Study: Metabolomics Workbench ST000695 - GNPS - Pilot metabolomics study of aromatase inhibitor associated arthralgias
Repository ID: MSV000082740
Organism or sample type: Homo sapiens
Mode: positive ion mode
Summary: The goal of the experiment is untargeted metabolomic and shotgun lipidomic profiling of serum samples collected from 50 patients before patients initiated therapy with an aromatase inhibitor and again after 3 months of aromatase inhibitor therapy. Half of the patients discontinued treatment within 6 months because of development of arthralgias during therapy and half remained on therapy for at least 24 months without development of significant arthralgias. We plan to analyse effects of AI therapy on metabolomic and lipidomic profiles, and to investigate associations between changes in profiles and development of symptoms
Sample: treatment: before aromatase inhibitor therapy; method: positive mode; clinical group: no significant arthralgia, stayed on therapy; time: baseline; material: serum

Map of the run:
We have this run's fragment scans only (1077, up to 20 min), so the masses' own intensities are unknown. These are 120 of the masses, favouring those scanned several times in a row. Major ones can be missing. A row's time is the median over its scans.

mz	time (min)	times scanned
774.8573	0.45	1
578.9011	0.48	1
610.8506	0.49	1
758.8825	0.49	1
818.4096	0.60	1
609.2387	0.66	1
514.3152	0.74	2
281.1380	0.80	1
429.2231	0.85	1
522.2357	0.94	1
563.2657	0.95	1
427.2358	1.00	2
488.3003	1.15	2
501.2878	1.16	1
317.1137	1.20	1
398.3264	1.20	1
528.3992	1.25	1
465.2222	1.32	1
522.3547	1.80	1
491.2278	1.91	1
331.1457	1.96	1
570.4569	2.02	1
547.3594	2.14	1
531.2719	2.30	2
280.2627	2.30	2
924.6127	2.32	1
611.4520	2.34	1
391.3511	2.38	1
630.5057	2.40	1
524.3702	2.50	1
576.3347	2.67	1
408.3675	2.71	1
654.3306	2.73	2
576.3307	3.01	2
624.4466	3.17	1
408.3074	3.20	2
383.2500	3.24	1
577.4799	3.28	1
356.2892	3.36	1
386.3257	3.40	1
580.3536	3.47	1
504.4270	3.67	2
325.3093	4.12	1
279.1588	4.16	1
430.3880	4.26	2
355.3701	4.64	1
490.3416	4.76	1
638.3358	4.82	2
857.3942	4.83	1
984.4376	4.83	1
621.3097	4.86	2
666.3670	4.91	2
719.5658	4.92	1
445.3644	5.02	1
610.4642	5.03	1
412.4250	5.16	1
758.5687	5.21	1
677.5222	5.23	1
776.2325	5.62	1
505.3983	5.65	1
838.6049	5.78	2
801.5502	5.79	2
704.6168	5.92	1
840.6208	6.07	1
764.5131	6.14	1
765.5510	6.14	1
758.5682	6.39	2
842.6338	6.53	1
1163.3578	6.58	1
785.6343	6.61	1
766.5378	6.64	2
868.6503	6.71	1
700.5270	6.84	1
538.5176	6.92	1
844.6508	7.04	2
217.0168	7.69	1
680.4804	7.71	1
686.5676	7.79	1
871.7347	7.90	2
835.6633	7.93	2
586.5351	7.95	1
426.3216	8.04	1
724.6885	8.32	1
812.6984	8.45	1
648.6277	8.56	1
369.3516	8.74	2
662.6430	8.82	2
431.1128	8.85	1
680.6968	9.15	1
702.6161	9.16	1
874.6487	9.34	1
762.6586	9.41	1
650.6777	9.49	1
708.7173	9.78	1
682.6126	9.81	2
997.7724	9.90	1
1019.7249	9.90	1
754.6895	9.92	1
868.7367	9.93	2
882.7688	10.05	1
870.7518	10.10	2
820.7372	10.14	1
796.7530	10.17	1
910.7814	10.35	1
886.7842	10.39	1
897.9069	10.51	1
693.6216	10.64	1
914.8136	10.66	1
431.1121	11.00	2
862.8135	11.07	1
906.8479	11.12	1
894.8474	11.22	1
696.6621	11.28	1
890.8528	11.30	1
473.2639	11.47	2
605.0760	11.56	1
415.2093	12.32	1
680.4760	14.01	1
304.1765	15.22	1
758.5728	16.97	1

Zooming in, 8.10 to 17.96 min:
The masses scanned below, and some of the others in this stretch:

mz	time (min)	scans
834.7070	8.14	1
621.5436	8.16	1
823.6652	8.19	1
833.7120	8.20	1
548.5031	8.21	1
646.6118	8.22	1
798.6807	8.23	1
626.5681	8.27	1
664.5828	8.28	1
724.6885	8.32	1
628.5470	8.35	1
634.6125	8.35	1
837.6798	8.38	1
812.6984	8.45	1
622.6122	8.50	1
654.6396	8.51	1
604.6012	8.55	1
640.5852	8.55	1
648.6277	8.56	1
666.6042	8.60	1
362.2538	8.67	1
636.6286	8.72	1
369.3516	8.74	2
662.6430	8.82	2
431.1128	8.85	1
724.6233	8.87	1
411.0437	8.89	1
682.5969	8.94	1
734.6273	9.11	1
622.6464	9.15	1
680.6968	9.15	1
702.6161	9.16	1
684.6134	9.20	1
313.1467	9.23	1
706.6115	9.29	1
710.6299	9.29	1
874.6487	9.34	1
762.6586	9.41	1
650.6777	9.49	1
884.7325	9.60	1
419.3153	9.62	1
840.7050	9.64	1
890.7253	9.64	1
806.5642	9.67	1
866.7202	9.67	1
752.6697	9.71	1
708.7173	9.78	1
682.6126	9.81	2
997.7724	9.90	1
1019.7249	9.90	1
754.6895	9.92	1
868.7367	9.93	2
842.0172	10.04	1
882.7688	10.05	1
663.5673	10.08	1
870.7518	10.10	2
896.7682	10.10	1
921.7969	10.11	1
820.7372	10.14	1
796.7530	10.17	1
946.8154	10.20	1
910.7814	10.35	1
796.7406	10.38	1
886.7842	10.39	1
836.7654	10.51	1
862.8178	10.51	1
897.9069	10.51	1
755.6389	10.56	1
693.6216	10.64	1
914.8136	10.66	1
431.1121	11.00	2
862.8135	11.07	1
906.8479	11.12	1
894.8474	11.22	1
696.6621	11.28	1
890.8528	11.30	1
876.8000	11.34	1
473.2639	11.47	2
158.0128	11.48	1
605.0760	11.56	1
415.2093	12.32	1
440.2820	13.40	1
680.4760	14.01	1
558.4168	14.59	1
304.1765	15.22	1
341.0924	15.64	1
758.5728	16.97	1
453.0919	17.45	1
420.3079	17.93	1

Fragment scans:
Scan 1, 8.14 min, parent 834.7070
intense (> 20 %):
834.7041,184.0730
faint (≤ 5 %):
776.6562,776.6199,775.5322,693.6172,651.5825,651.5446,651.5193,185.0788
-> A weak lead: SM 42:0;O3, C47H97N2O7P, [M+H]+. The selected precursor is its M+1 isotope peak. Estimated probability 0.66.

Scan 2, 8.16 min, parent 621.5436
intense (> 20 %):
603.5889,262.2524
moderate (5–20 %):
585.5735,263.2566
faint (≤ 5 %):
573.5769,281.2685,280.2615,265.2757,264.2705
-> Best ion formula, uncertain: C39H73O5+. Some main peaks are unassigned, so the spectrum may be mixed.

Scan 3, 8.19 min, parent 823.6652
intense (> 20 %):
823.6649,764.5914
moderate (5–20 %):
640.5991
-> Lipid SM 41:1;O2 (C46H93N2O6P, [M+Na]+); chains and positions are not fixed. Estimated probability 0.95.
Peaks:
  764.5914 C43H84NNaO6P+
  823.6649 precursor

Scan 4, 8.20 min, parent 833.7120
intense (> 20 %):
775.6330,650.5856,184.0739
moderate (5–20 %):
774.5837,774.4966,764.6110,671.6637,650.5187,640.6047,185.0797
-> C47H98N2O7P+; most likely C47H97N2O7P as [M+H]+. No structure assigned. Estimated probability 0.84.
Peaks:
  184.0739 C5H15NO4P+
  650.5856 C37H81NO5P+
  775.6330 C43H88N2O7P+

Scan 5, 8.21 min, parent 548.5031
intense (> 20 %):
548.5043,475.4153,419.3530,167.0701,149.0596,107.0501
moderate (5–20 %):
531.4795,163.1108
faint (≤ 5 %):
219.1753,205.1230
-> Likely Irganox 1076, CCCCCCCCCCCCCCCCCCOC(=O)CCc1cc(C(C)(C)C)c(O)c(C(C)(C)C)c1 or a close isomer (C35H62O3, [M+NH4]+). Estimated probability 0.77.
Peaks:
  107.0501 C7H7O+
  149.0596 C9H9O2+
  163.1108 C11H15O+
  167.0701 C9H11O3+
  205.1230 C13H17O2+
  419.3530 C27H47O3+
  475.4153 C31H55O3+
  531.4795 C35H63O3+
  548.5043 precursor

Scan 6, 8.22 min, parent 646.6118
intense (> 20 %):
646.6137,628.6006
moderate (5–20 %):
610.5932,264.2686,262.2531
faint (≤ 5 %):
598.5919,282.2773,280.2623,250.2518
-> Composition C42H80NO3+; not identified further. Estimated probability 0.99. Likely class: Sphingolipids.
Peaks:
  262.2531 C18H32N+
  264.2686 C18H34N+
  610.5932 C42H76NO+
  628.6006 C42H78NO2+
  646.6137 precursor

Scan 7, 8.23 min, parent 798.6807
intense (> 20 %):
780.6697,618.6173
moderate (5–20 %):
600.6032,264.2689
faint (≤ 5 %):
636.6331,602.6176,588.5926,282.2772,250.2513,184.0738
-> C47H92NO8+; most likely C47H91NO8 as [M+H]+. No structure assigned. Estimated probability 1.00.
Peaks:
  264.2689 C18H34N+
  618.6173 C41H80NO2+
  636.6331 C41H82NO3+
  780.6697 C47H90NO7+

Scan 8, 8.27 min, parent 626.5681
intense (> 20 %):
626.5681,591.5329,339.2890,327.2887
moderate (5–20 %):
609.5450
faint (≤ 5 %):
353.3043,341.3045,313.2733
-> The fragments point to diacylglycerol: DG 17:0_18:1, C38H72O5, [M+NH4]+. Chain lengths come from the fragments; sn-positions and double-bond positions are open.
Peaks:
  327.2887 C20H39O3+
  339.2890 C21H39O3+
  591.5329 C38H71O4+
  609.5450 C38H73O5+
  626.5681 precursor

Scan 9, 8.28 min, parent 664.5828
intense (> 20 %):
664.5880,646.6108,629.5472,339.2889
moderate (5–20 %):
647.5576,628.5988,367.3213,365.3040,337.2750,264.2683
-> DG 38:3, C41H74O5, [M+NH4]+; diacylglycerol by its class-specific fragments.
Peaks:
  264.2683 C18H34N+
  337.2750 C21H37O3+
  339.2889 C21H39O3+
  365.3040 C23H41O3+
  367.3213 C23H43O3+
  629.5472 C41H73O4+
  647.5576 C41H75O5+
  664.5880 precursor

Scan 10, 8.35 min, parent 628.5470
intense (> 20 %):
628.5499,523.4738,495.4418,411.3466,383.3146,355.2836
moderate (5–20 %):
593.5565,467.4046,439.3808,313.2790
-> Level 3: TG 34:0 | C37H70O6 | [M+NH4]+.
Peaks:
  313.2790 C22H35N+•
  355.2836 C21H39O4+
  383.3146 C23H43O4+
  411.3466 C25H47O4+
  439.3808 C27H51O4+
  495.4418 C31H59O4+
  523.4738 C33H63O4+
  628.5499 precursor

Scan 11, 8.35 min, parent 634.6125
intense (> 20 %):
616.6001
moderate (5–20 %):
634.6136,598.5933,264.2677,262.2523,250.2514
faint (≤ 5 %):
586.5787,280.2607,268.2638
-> C41H80NO3+; most likely C41H79NO3 as [M+H]+. No structure assigned. Estimated probability 0.99.
Peaks:
  262.2523 C18H32N+
  264.2677 C18H34N+
  598.5933 C41H76NO+
  616.6001 C41H78NO2+
  634.6136 precursor

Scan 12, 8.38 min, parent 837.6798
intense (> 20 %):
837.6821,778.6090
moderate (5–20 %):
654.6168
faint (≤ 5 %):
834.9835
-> Lipid SM 42:1;O2 (C47H95N2O6P, [M+Na]+); chains and positions are not fixed. Estimated probability 0.94.
Peaks:
  778.6090 C44H86NNaO6P+
  837.6821 precursor

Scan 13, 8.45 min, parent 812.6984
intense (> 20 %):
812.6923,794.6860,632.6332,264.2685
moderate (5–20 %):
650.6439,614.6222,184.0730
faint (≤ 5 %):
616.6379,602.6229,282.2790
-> C48H94NO8+; most likely C48H93NO8 as [M+H]+. No structure assigned. Estimated probability 1.00. Likely class: Sphingolipids.
Peaks:
  264.2685 C18H34N+
  614.6222 C42H80NO+
  632.6332 C42H82NO2+
  650.6439 C42H84NO3+
  794.6860 C48H92NO7+
  812.6923 precursor

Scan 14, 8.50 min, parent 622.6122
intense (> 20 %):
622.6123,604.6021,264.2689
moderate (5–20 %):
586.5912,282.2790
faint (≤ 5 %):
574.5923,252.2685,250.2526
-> ceramide; Cer 18:1;O2/22:0; C40H79NO3; [M+H]+.
Peaks:
  252.2685 C17H34N+
  264.2689 C18H34N+
  282.2790 C18H36NO+
  586.5912 C40H76NO+
  604.6021 C40H78NO2+
  622.6123 precursor

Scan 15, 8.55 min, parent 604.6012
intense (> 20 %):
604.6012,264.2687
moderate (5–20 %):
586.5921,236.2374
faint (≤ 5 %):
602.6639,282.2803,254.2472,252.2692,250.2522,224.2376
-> Appears at about the same time as scan 14, and the two masses fit one molecule, C40H79NO3, as [M+H]+ there and [M+H-H2O]+ here. That would make the ion C40H78NO2+.
Peaks:
  224.2376 C15H30N+
  236.2374 C16H30N+
  250.2522 C17H32N+
  252.2692 C17H34N+
  254.2472 C16H32NO+
  264.2687 C18H34N+
  282.2803 C18H36NO+
  586.5921 C40H76NO+
  604.6012 precursor

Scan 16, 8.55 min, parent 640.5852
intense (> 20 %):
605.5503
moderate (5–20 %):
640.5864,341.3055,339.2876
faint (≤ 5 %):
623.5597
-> C39H78NO5+; most likely C39H74O5 as [M+NH4]+. No structure assigned. Estimated probability 1.00.
Peaks:
  339.2876 C21H39O3+
  341.3055 C21H41O3+
  605.5503 C39H73O4+
  640.5864 precursor

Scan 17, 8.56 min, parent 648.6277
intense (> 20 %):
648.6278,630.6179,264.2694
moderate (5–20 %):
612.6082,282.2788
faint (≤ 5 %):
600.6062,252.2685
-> Fragments are those of a ceramide. Mass fits Cer 18:1;O2/24:1, C42H81NO3, as [M+H]+.
Peaks:
  252.2685 C17H34N+
  264.2694 C18H34N+
  282.2788 C18H36NO+
  612.6082 C42H78NO+
  630.6179 C42H80NO2+
  648.6278 precursor

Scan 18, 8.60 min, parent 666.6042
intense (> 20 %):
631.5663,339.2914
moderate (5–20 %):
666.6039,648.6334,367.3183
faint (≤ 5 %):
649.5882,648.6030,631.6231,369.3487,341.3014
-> DG 18:1_20:1, C41H76O5, [M+NH4]+; diacylglycerol by its class-specific fragments.
Peaks:
  339.2914 C21H39O3+
  631.5663 C41H75O4+
  666.6039 precursor

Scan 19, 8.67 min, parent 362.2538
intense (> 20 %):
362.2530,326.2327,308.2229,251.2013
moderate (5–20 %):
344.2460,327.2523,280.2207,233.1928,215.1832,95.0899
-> C18H36NO6+; most likely C18H35NO6 as [M+H]+. No structure assigned. Estimated probability 0.96. Likely class: Carboxylic acids and derivatives.
Chance of each structure for C18H35NO6 [M+H]+:
  O=C(O)CNC(=O)CCCCCCCC(O)C(O)CCCCCCO (in silico) (0.19)
  none of these (0.81)
Peaks:
  251.2013 C16H27O2+
  308.2229 C18H30NO3+
  326.2327 C18H32NO4+
  344.2460 C18H34NO5+
  362.2530 precursor

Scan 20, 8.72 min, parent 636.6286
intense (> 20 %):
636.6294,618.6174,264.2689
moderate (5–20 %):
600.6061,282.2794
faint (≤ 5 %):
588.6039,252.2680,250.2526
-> Cer 18:1;O2/23:0, C41H81NO3, [M+H]+; ceramide by its class-specific fragments. Double-bond positions are not determined.
Peaks:
  250.2526 C17H32N+
  252.2680 C17H34N+
  264.2689 C18H34N+
  282.2794 C18H36NO+
  600.6061 C41H78NO+
  618.6174 C41H80NO2+
  636.6294 precursor

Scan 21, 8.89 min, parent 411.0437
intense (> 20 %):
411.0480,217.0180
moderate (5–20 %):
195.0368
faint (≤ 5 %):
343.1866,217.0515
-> Tentative formulas, best first: C12H16N2O12P+ 0.11.

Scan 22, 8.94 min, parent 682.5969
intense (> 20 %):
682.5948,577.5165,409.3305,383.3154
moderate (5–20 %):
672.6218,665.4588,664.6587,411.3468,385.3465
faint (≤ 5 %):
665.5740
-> triacylglycerol; TG 38:1; C41H76O6; [M+NH4]+.
Peaks:
  383.3154 C23H43O4+
  409.3305 C25H45O4+
  411.3468 C25H47O4+
  577.5165 C37H69O4+
  665.5740 C41H77O6+
  682.5948 precursor

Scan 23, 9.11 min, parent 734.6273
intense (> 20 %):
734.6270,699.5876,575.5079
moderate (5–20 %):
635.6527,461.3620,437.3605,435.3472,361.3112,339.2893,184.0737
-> Lipid: TG 42:3 (C45H80O6, [M+NH4]+). Sum composition; the individual chains are not resolved.
Peaks:
  339.2893 C21H39O3+
  361.3112 C24H41O2+
  435.3472 C27H47O4+
  437.3605 C27H49O4+
  461.3620 C29H49O4+
  575.5079 C37H67O4+
  734.6270 precursor

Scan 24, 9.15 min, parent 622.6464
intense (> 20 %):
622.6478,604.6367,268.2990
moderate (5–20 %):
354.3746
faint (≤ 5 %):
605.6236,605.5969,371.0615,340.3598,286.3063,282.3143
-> C41H84NO2+; most likely C41H83NO2 as [M+H]+. No structure assigned. Estimated probability 0.98. Likely class: Fatty Acyls.
Chance of each structure for C41H83NO2 [M+H]+:
  CCCCCCCCCCCCCCCCCCCCCCC(=O)NC(C)C(O)CCCCCCCCCCCCCCC (in silico) (0.19)
  none of these (0.81)
Peaks:
  268.2990 C18H38N+
  282.3143 C19H40N+
  340.3598 C22H46NO+
  354.3746 C23H48NO+
  604.6367 C41H82NO+
  605.6236 C41H81O2+
  622.6478 precursor

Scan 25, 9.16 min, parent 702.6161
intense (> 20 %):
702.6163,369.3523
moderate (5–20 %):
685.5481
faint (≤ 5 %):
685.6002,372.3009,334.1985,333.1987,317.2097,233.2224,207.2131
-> A weak lead: Cer 43:1;O2, C43H85NO3, [M+K]+. This ion alone may not settle the call. Estimated probability 0.60.
Peaks:
  369.3523 C27H45+
  372.3009 C23H43KN+
  702.6163 precursor

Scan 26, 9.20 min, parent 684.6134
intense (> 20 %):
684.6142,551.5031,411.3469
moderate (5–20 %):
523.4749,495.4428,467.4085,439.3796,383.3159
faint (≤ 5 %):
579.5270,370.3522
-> [M+NH4]+ of TG 38:0, C41H78O6 (rule-based lipid annotation).
Peaks:
  383.3159 C23H43O4+
  411.3469 C25H47O4+
  439.3796 C27H51O4+
  467.4085 C29H55O4+
  495.4428 C31H59O4+
  523.4749 C33H63O4+
  551.5031 C35H67O4+
  684.6142 precursor

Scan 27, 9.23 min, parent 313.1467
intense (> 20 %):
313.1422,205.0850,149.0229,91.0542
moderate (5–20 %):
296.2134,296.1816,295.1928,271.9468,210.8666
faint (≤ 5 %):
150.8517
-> Low-mass fragments fit 91.0542 C7H7+. Tentative formulas, best first: C16H25O4S+ 0.15.

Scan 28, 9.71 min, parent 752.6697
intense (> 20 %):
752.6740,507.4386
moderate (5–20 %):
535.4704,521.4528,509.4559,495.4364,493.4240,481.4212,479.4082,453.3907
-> C46H90NO6+; most likely C46H86O6 as [M+NH4]+. No structure assigned. Estimated probability 0.86. Likely class: Glycerolipids. A better scan would help confirm this.
Peaks:
  479.4082 C30H55O4+
  493.4240 C31H57O4+
  507.4386 C32H59O4+
  509.4559 C32H61O4+
  535.4704 C34H63O4+
  752.6740 precursor

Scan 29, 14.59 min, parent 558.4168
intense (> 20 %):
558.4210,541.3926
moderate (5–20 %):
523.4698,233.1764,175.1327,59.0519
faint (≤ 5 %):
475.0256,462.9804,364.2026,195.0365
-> Tentatively PPG (9), CC(O)COC(C)COC(C)COC(C)COC(C)COC(C)COC(C)COC(C)COC(C)CO or a related isomer (C27H56O10, [M+NH4]+). A better scan would help confirm this. Estimated probability 0.54.
Chance of each structure for C27H56O10 [M+NH4]+:
  PPG (9), CC(O)COC(C)COC(C)COC(C)COC(C)COC(C)COC(C)COC(C)COC(C)CO (0.42)
  none of these (0.58)
Peaks:
  175.1327 C9H19O3+
  233.1764 C12H25O4+
  541.3926 C27H57O10+
  558.4210 precursor

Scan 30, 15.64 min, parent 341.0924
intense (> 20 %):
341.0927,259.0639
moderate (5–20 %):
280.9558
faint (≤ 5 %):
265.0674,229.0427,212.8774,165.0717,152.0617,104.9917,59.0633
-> Tentative formulas, best first: C18H14FN2O4+ 0.19.

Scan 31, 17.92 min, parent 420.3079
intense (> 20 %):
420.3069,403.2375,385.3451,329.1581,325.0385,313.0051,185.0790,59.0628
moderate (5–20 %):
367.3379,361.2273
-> No annotation.

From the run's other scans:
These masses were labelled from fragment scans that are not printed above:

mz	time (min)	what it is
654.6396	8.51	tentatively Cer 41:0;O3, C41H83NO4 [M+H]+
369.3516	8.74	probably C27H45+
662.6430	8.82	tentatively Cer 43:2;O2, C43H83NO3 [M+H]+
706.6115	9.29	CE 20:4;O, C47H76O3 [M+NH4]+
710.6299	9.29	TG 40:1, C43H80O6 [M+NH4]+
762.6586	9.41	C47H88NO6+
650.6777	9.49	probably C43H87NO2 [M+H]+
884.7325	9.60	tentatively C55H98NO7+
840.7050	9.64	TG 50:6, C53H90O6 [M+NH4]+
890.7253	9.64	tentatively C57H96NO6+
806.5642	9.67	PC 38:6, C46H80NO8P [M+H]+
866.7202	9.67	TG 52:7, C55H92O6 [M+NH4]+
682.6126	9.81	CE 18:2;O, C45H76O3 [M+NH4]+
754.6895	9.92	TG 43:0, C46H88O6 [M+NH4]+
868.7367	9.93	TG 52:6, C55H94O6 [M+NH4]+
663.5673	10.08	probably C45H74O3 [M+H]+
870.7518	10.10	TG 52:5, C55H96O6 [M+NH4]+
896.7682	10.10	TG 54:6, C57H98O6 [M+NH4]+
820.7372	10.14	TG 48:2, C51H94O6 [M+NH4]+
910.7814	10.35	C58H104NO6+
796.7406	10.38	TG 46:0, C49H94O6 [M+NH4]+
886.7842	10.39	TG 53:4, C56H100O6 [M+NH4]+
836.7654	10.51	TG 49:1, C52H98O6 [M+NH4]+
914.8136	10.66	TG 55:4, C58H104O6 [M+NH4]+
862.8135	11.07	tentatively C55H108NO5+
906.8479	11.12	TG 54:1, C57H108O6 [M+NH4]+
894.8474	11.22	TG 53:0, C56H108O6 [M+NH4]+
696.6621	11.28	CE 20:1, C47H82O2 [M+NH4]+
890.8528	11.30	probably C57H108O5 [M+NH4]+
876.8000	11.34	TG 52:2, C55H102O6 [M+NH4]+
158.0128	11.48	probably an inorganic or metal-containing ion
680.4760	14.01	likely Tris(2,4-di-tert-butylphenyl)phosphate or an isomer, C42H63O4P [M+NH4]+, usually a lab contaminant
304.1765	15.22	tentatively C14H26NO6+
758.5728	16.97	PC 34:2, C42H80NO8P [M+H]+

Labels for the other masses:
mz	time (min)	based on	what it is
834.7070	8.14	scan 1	perhaps an isotope peak of C47H98N2O7P+
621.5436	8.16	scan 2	tentatively C39H73O5+ (the spectrum may be mixed)
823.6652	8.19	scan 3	SM 41:1;O2, C46H93N2O6P [M+Na]+
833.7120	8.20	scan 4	probably C47H97N2O7P [M+H]+
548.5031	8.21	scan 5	likely Irganox 1076 or an isomer, C35H62O3 [M+NH4]+, usually a lab contaminant
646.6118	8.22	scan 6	C42H80NO3+
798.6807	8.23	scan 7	probably C47H91NO8 [M+H]+
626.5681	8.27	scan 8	DG 17:0_18:1, C38H72O5 [M+NH4]+
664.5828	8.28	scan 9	DG 38:3, C41H74O5 [M+NH4]+
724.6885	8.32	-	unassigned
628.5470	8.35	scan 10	TG 34:0, C37H70O6 [M+NH4]+
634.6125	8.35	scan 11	probably C41H79NO3 [M+H]+
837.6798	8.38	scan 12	SM 42:1;O2, C47H95N2O6P [M+Na]+
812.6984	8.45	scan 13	probably C48H93NO8 [M+H]+
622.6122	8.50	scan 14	Cer 18:1;O2/22:0, C40H79NO3 [M+H]+
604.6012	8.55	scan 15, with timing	probably [M+H-H2O]+ of the molecule that gives 622.6122 (Cer 18:1;O2/22:0)
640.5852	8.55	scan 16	probably C39H74O5 [M+NH4]+
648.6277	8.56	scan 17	Cer 18:1;O2/24:1, C42H81NO3 [M+H]+
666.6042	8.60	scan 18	DG 18:1_20:1, C41H76O5 [M+NH4]+
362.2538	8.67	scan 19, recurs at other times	probably C18H35NO6 [M+H]+ (perhaps background, or a peak's tail)
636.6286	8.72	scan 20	Cer 18:1;O2/23:0, C41H81NO3 [M+H]+
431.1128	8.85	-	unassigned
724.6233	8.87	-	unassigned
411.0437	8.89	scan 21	unassigned
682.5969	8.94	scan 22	TG 38:1, C41H76O6 [M+NH4]+
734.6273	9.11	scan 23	TG 42:3, C45H80O6 [M+NH4]+
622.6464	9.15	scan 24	probably C41H83NO2 [M+H]+
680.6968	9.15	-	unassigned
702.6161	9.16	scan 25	tentatively Cer 43:1;O2, C43H85NO3 [M+K]+
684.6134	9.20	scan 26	TG 38:0, C41H78O6 [M+NH4]+
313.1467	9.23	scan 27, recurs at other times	unassigned (perhaps background, or a peak's tail)
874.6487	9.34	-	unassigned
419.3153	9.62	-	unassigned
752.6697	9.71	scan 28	probably C46H86O6 [M+NH4]+
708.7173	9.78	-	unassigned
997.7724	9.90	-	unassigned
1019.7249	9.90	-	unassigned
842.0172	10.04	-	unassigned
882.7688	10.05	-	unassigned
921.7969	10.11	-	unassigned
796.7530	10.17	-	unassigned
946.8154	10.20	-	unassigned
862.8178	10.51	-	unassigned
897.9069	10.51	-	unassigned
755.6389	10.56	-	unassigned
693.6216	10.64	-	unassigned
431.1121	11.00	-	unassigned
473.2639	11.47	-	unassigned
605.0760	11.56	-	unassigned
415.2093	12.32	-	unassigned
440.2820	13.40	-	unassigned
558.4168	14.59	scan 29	tentatively PPG (9) or an isomer, C27H56O10 [M+NH4]+, usually a lab contaminant
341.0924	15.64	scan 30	unassigned
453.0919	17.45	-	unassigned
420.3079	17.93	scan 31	unassigned

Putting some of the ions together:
- At 8.50 min, 2 masses probably come from one molecule, Cer 18:1;O2/22:0 (C40H79NO3): 622.6122 [M+H]+ and 604.6012 [M+H-H2O]+.